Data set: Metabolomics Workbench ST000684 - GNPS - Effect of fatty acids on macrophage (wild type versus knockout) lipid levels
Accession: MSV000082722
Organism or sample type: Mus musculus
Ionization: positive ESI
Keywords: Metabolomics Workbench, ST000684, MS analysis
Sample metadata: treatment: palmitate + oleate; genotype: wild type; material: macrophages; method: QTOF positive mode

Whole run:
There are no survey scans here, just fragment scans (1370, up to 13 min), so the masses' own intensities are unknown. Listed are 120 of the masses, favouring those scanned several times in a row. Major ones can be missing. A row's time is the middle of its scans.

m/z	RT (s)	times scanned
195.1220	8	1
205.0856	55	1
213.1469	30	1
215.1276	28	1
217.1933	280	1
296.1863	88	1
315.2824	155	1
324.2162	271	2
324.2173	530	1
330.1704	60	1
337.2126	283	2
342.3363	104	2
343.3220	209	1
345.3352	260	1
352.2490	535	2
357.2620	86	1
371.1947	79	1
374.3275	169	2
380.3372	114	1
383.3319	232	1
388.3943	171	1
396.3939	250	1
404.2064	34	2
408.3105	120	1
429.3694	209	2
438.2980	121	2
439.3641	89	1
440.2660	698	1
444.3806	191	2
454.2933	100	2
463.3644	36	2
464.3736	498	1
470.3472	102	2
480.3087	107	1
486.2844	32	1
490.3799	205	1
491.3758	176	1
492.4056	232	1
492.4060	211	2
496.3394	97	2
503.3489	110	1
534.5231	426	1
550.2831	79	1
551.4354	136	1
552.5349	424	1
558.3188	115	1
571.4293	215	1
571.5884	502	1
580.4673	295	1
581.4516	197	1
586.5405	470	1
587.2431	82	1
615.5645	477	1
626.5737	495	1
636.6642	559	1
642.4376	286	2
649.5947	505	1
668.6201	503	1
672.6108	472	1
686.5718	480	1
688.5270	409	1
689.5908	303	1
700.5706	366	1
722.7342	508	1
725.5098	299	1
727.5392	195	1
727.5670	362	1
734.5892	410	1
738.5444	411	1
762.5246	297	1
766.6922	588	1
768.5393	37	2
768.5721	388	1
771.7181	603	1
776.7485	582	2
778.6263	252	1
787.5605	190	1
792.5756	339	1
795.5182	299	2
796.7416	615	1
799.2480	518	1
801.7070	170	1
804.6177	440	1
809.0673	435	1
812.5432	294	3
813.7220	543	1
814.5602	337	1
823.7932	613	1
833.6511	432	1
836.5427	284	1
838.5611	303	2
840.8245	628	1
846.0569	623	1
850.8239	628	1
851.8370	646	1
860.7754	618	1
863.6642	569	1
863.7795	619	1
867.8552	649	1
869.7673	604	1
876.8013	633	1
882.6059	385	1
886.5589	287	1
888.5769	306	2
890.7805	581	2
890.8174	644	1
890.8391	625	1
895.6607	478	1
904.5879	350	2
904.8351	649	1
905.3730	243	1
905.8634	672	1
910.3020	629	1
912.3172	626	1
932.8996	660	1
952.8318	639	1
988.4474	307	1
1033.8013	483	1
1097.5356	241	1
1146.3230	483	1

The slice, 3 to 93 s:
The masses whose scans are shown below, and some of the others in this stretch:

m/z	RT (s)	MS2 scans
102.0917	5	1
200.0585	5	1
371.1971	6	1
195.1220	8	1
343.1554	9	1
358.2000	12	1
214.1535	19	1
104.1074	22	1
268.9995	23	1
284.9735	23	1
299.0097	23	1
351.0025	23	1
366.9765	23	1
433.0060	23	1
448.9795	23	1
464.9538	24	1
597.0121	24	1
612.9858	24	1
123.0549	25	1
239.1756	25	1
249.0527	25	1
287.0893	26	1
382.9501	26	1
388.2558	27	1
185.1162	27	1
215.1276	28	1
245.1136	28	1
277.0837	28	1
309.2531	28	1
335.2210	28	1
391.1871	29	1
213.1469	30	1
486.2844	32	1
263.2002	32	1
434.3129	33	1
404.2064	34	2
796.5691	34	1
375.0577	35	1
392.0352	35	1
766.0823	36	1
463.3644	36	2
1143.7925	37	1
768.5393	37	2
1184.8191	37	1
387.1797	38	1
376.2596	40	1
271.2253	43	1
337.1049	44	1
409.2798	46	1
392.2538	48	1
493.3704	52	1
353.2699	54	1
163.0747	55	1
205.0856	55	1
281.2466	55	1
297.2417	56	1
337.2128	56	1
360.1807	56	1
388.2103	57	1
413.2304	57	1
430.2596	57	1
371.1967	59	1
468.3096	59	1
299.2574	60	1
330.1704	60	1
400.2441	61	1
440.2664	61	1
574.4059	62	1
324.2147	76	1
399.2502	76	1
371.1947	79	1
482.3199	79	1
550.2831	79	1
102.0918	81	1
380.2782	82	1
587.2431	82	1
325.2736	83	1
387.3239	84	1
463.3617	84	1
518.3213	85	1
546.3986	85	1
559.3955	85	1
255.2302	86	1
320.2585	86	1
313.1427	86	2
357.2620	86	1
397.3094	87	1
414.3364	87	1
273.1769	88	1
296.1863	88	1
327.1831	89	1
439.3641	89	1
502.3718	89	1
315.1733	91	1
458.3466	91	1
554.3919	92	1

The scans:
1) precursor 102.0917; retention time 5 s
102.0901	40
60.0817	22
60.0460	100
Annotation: Tentative composition C5H12NO+.

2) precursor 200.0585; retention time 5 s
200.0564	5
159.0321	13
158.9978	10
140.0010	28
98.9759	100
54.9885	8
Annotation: Reads as calcium adduct ion (CaC7H14NO3+).

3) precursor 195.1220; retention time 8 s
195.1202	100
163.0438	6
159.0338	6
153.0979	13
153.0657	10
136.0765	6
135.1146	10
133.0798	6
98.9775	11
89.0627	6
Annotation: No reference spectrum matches. Formula: undetermined.

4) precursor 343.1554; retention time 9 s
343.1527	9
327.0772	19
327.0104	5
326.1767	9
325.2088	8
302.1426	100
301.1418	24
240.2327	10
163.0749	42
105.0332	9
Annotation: Tentative composition C20H23O5+. Much of the strong signal is not assigned to this ion.

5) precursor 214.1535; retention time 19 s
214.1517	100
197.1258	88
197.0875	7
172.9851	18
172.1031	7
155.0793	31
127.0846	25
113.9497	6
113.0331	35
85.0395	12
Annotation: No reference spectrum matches. Formula: undetermined. Precursor loses NH3 to 197.1258, C3H9N to 155.0793. Small ions: 85.0395 C3H5N2O+.

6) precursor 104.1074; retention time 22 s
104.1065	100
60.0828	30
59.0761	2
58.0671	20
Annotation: Composition C5H14NO+; not identified further. This scan alone may not settle the call.

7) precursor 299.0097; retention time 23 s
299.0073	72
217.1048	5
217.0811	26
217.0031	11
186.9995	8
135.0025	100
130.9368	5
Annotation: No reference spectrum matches. Formula candidates: C7H12N2O7PS+, score 0.09.

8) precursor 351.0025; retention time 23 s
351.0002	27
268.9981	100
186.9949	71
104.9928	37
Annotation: Reads as salt cluster ion (C8H12O8Na5+).

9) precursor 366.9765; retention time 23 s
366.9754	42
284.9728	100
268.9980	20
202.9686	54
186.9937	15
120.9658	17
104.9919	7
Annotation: Reads as inorganic or metal-containing ion.

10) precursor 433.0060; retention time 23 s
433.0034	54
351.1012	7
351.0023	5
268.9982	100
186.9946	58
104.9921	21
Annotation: Reads as salt cluster ion (C10H15O10Na6+).

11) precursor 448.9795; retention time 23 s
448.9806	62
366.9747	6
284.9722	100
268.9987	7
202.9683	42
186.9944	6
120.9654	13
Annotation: Reads as inorganic or metal-containing ion.

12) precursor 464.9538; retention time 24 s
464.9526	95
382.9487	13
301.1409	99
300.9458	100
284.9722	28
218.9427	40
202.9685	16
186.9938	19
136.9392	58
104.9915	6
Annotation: Reads as inorganic or metal-containing ion.

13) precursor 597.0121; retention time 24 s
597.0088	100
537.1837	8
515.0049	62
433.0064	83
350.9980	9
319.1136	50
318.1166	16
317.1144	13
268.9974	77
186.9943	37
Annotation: Reads as salt cluster ion (C14H21O14Na8+).

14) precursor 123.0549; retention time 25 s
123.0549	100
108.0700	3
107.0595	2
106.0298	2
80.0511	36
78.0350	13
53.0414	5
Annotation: Tentative composition C6H7N2O+. This scan alone may not settle the call.

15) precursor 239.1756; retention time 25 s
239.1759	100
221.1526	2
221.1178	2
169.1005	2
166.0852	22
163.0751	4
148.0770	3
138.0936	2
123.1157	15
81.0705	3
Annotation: Likely formula C13H22N2O2 ([M+H]+, ion C13H23N2O2+). This scan alone may not settle the call.
Peak assignments: 81.0705 C6H9+ (C7H14N2O2 lost); 123.1157 C9H15+ (C4H8N2O2 lost); 166.0852 C9H12NO2+ (C4H11N lost); 239.1759 precursor
Chance of each structure for C13H22N2O2 [M+H]+: 0.44 1-(2,2,6,6-tetramethylpiperidin-4-yl)pyrrolidine-2,5-dione, CC1(C)CC(N2C(=O)CCC2=O)CC(C)(C)N1; 0.11 1-(2,2,6,6-tetramethylpiperidin-4-yl)pyrrolidine-2,4-dione, CC1(C)CC(N2CC(=O)CC2=O)CC(C)(C)N1; 0.03 3-(2,2,6,6-tetramethylpiperidin-4-yl)pyrrolidine-2,5-dione, CC1(C)CC(C2CC(=O)NC2=O)CC(C)(C)N1; 0.42 something else

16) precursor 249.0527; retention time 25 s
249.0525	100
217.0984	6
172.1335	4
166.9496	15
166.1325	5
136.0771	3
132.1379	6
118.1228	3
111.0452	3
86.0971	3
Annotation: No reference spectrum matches. Formula: undetermined. Small ions: 86.0971 C5H12N+. Commonly read as 86.0971 (leucine or isoleucine immonium), though other structures fit.

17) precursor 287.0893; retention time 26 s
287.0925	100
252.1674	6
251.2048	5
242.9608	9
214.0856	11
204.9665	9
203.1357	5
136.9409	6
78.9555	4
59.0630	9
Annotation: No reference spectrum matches. Formula: undetermined.

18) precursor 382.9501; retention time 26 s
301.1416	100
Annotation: Reads as inorganic or metal-containing ion.

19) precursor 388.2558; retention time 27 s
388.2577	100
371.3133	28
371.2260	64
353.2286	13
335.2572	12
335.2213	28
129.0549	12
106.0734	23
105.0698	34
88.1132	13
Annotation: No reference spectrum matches. Formula: undetermined. Small ions: 129.0549 C6H9O3+, 105.0698 C8H9+.

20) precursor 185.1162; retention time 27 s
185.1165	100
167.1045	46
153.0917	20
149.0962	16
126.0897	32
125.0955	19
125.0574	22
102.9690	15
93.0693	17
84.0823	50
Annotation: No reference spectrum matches. Formula: undetermined. Precursor loses H2O to 167.1045, C2H4O2 to 125.0955. Small ions: 153.0917 C9H13O2+, 93.0693 C7H9+.

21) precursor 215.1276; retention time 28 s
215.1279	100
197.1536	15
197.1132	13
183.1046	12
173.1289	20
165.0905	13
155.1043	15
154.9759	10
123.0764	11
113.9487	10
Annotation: Tentative composition C11H19O4+.

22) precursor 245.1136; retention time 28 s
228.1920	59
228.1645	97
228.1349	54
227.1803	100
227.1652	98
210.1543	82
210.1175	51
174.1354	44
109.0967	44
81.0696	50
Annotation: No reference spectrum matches. Formula: undetermined. Small ions: 81.0696 C6H9+.

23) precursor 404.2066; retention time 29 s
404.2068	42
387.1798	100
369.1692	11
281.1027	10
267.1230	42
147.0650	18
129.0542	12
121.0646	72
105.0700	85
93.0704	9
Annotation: Likely formula C22H26O6 ([M+NH4]+, ion C22H30NO6+).
Peak assignments: 93.0704 C7H9+; 105.0700 C8H9+; 121.0646 C8H9O+; 129.0542 C6H9O3+; 147.0650 C6H11O4+; 267.1230 C14H19O5+ (C8H11NO lost); 281.1027 C14H17O6+ (C8H13N lost); 369.1692 C22H25O5+ (H2O + NH3 lost); 387.1798 C22H27O6+ (NH3 lost); 404.2068 precursor
Chance of each structure for C22H26O6 [M+NH4]+: 0.47 Cc1ccc(C2OC3COC(c4ccc(C)cc4)OC3C(C(O)CO)O2)cc1; 0.06 Cc1cccc(C2OC3COC(c4cccc(C)c4)OC3C(C(O)CO)O2)c1; 0.05 Cc1ccccc1C1OC2COC(c3ccccc3C)OC2C(C(O)CO)O1; 0.04 Cc1ccc(C2OCC(C3OC(c4ccc(C)cc4)OC3C(O)CO)O2)cc1; 0.38 something else

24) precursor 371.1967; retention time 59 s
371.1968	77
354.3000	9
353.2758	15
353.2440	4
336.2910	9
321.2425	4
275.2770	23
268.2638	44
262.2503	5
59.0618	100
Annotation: Composition C21H27N2O4+; not identified further. Another ion of the same compound would help confirm this.

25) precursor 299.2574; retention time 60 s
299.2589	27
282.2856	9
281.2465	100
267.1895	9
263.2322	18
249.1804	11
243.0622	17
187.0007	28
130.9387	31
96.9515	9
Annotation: Composition C18H35O3+; not identified further. This scan alone may not settle the call.

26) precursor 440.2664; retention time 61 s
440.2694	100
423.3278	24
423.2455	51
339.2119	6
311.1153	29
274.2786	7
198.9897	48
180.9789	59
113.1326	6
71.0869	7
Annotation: [M+NH4]+ of C20H38O7S; best candidate, uncertain: Docusate, CCCCC(CC)COC(=O)CC(C(=O)OCC(CC)CCCC)S(=O)(=O)O. This scan alone may not settle the call.
Peak assignments: 113.1326 C8H17+; 180.9789 C4H5O6S+; 198.9897 C4H7O7S+; 311.1153 C12H23O7S+ (C8H19N lost); 440.2694 precursor
Chance of each structure for C20H38O7S [M+NH4]+: 0.63 Docusate, CCCCC(CC)COC(=O)CC(C(=O)OCC(CC)CCCC)S(=O)(=O)O; 0.03 1,4-dioctoxy-1,4-dioxobutane-2-sulfonic acid, CCCCCCCCOC(=O)CC(C(=O)OCCCCCCCC)S(=O)(=O)O; 0.34 something else

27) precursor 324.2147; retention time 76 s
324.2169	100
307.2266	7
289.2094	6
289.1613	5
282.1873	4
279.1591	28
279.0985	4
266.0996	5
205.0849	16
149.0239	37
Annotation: Tentative composition C18H30NO4+. This scan alone may not settle the call.
Peak assignments: 149.0239 C8H5O3+; 279.1591 C16H23O4+ (C2H7N lost); 324.2169 precursor
Chance of each structure for C18H26O4 [M+NH4]+: 0.07 Dipentyl phthalate, CCCCCOC(=O)c1ccccc1C(=O)OCCCCC; 0.04 1-O-butyl 4-O-hexyl benzene-1,4-dicarboxylate, CCCCCCOC(=O)c1ccc(C(=O)OCCCC)cc1; 0.89 something else

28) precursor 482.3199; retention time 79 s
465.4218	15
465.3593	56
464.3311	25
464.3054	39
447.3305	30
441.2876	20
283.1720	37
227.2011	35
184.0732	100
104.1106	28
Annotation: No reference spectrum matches. Formula: undetermined.

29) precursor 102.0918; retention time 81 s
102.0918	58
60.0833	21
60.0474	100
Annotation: Tentative composition C5H12NO+.

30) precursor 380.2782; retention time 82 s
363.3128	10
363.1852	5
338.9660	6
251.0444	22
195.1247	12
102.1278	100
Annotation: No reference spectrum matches. Formula candidates: C22H38NO4+, score 0.13. Small ions: 102.1278 C6H16N+.

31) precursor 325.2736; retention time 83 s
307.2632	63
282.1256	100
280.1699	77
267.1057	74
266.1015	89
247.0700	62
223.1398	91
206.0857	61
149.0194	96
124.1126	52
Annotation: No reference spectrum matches. Formula: undetermined. Precursor loses H2O to 307.2632. Small ions: 124.1126 C8H14N+.

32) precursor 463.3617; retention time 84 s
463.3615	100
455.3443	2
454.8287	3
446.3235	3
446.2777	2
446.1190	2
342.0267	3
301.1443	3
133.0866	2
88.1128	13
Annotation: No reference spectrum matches. Formula: undetermined. Small ions: 133.0866 C6H13O3+, 88.1128 C5H14N+.

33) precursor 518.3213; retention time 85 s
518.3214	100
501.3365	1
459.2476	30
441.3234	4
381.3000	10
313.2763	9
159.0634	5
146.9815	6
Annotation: Probably LPC 16:0, C24H50NO7P, as [M+Na]+.
Peak assignments: 146.9815 C2H5NaO4P+; 159.0634 C5H12NaO4+; 313.2763 C22H35N+•; 381.3000 C23H41O4+; 459.2476 C21H41NaO7P+ (C3H9N lost); 518.3214 precursor

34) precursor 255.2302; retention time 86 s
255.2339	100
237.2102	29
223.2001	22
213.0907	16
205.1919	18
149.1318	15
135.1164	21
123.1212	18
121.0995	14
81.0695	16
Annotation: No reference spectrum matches. Formula: undetermined. Small ions: 81.0695 C6H9+.

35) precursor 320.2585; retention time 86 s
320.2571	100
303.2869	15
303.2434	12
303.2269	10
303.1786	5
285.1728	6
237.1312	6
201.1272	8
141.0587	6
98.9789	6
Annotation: Composition C20H34NO2+; not identified further.

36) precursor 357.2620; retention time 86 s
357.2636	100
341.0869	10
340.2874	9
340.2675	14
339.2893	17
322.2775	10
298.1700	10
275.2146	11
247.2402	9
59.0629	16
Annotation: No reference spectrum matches. Formula: undetermined.

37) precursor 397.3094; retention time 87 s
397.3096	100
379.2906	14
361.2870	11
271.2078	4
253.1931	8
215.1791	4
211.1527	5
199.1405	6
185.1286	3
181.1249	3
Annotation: Tentative composition C27H41O2+.

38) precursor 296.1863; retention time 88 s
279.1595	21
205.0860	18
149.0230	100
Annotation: Likely Dibutyl phthalate, CCCCOC(=O)c1ccccc1C(=O)OCCCC or a close isomer (C16H22O4, [M+NH4]+).
Peak assignments: 149.0230 C8H5O3+; 279.1595 C16H23O4+ (NH3 lost)
Chance of each structure for C16H22O4 [M+NH4]+: 0.45 Dibutyl phthalate, CCCCOC(=O)c1ccccc1C(=O)OCCCC; 0.03 Diisobutyl phthalate, CC(C)COC(=O)c1ccccc1C(=O)OCC(C)C; 0.52 something else

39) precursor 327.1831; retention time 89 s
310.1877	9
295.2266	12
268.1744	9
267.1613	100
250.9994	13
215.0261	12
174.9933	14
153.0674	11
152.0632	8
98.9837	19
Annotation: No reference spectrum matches. Formula candidates: C16H28N2O3P+, score 0.12. Precursor loses C2H4O2 to 267.1613.

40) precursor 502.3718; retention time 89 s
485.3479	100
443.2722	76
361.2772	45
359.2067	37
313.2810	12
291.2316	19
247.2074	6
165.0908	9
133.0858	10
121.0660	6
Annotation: Tentative composition C27H52NO7+. This scan alone may not settle the call.

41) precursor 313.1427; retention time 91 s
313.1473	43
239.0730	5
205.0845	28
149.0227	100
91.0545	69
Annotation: Likely Benzyl butyl phthalate, CCCCOC(=O)c1ccccc1C(=O)OCc1ccccc1 or a close isomer (C19H20O4, [M+H]+).
Peak assignments: 91.0545 C7H7+; 149.0227 C8H5O3+ (C11H16O lost); 205.0845 C12H13O3+ (C7H8O lost)
Chance of each structure for C19H20O4 [M+H]+: 0.45 Benzyl butyl phthalate, CCCCOC(=O)c1ccccc1C(=O)OCc1ccccc1; 0.55 something else

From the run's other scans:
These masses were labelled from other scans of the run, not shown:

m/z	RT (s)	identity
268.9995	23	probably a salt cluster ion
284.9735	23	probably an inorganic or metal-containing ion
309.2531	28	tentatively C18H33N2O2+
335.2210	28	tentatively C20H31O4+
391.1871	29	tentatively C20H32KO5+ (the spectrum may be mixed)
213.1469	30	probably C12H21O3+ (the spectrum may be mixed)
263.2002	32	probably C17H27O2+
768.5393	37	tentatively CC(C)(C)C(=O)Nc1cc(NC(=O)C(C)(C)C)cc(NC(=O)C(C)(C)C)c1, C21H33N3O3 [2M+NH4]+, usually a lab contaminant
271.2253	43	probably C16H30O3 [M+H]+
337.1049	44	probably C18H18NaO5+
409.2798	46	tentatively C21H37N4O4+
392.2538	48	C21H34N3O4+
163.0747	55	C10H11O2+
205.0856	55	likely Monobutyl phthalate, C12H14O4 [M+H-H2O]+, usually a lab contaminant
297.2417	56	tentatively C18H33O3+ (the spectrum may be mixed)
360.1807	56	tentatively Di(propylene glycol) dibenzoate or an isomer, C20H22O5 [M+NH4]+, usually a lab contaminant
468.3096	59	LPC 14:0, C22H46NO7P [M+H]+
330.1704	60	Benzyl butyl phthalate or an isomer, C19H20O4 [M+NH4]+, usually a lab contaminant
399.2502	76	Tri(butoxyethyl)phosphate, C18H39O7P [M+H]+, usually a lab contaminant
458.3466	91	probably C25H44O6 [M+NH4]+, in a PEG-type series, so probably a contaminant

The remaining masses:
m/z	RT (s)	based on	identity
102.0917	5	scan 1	tentatively C5H12NO+
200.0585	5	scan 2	probably a calcium adduct ion
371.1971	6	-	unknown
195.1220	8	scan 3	unknown
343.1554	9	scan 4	tentatively C20H23O5+ (the spectrum may be mixed)
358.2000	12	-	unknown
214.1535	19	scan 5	unknown
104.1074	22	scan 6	probably C5H14NO+
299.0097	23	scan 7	unknown
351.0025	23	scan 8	probably a salt cluster ion
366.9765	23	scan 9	probably an inorganic or metal-containing ion
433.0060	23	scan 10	probably a salt cluster ion
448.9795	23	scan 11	probably an inorganic or metal-containing ion
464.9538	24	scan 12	probably an inorganic or metal-containing ion
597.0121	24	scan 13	probably a salt cluster ion
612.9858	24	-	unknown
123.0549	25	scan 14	tentatively C6H7N2O+
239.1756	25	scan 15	probably C13H22N2O2 [M+H]+
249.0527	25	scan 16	unknown
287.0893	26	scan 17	unknown
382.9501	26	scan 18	probably an inorganic or metal-containing ion
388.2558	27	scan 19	unknown
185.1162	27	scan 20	unknown
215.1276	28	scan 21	tentatively C11H19O4+
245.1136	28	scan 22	unknown
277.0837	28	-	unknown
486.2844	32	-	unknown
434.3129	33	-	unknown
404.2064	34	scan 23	probably C22H26O6 [M+NH4]+
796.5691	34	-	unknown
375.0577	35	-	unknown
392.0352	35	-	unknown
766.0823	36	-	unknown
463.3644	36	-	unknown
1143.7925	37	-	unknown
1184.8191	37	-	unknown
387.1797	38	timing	probably [M+H]+ of the molecule that gives 404.2064 (C22H26O6)
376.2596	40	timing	probably [M+H]+ of the molecule that gives 768.5393 (C21H33N3O3), usually a lab contaminant
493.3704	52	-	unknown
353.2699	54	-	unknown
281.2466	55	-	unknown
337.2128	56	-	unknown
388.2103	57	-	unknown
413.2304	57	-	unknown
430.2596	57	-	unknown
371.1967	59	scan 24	probably C21H27N2O4+
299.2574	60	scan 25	probably C18H35O3+
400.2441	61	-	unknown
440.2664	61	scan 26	tentatively Docusate, C20H38O7S [M+NH4]+, usually a lab contaminant
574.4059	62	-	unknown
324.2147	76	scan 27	tentatively C18H30NO4+
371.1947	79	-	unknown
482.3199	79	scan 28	unknown
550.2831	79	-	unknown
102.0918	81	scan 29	tentatively C5H12NO+
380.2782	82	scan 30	unknown
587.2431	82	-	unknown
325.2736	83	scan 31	unknown
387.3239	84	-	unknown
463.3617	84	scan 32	unknown
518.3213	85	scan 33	likely LPC 16:0, C24H50NO7P [M+Na]+
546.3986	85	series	probably a PEG-type polymer or detergent, in a series 44.026 Da apart in neutral mass
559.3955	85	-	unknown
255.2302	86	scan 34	unknown
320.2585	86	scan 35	probably C20H34NO2+
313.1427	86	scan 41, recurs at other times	likely Benzyl butyl phthalate or an isomer, C19H20O4 [M+H]+, usually a lab contaminant (perhaps background, or a peak's tail)
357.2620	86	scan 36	unknown
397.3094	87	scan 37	tentatively C27H41O2+
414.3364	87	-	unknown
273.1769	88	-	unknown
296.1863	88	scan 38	likely Dibutyl phthalate or an isomer, C16H22O4 [M+NH4]+, usually a lab contaminant
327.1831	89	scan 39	unknown
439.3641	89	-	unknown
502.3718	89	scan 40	tentatively C27H52NO7+, in a PEG-type series, so probably a contaminant
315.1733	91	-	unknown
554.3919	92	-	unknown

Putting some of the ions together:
- At 34 s, 2 masses probably come from one molecule, C22H26O6: 404.2064 [M+NH4]+ and 387.1797 [M+H]+.
- At 37 s, 2 masses probably come from one molecule, tentatively CC(C)(C)C(=O)Nc1cc(NC(=O)C(C)(C)C)cc(NC(=O)C(C)(C)C)c1 (C21H33N3O3), usually a lab contaminant: 768.5393 [2M+NH4]+ and 376.2596 [M+H]+.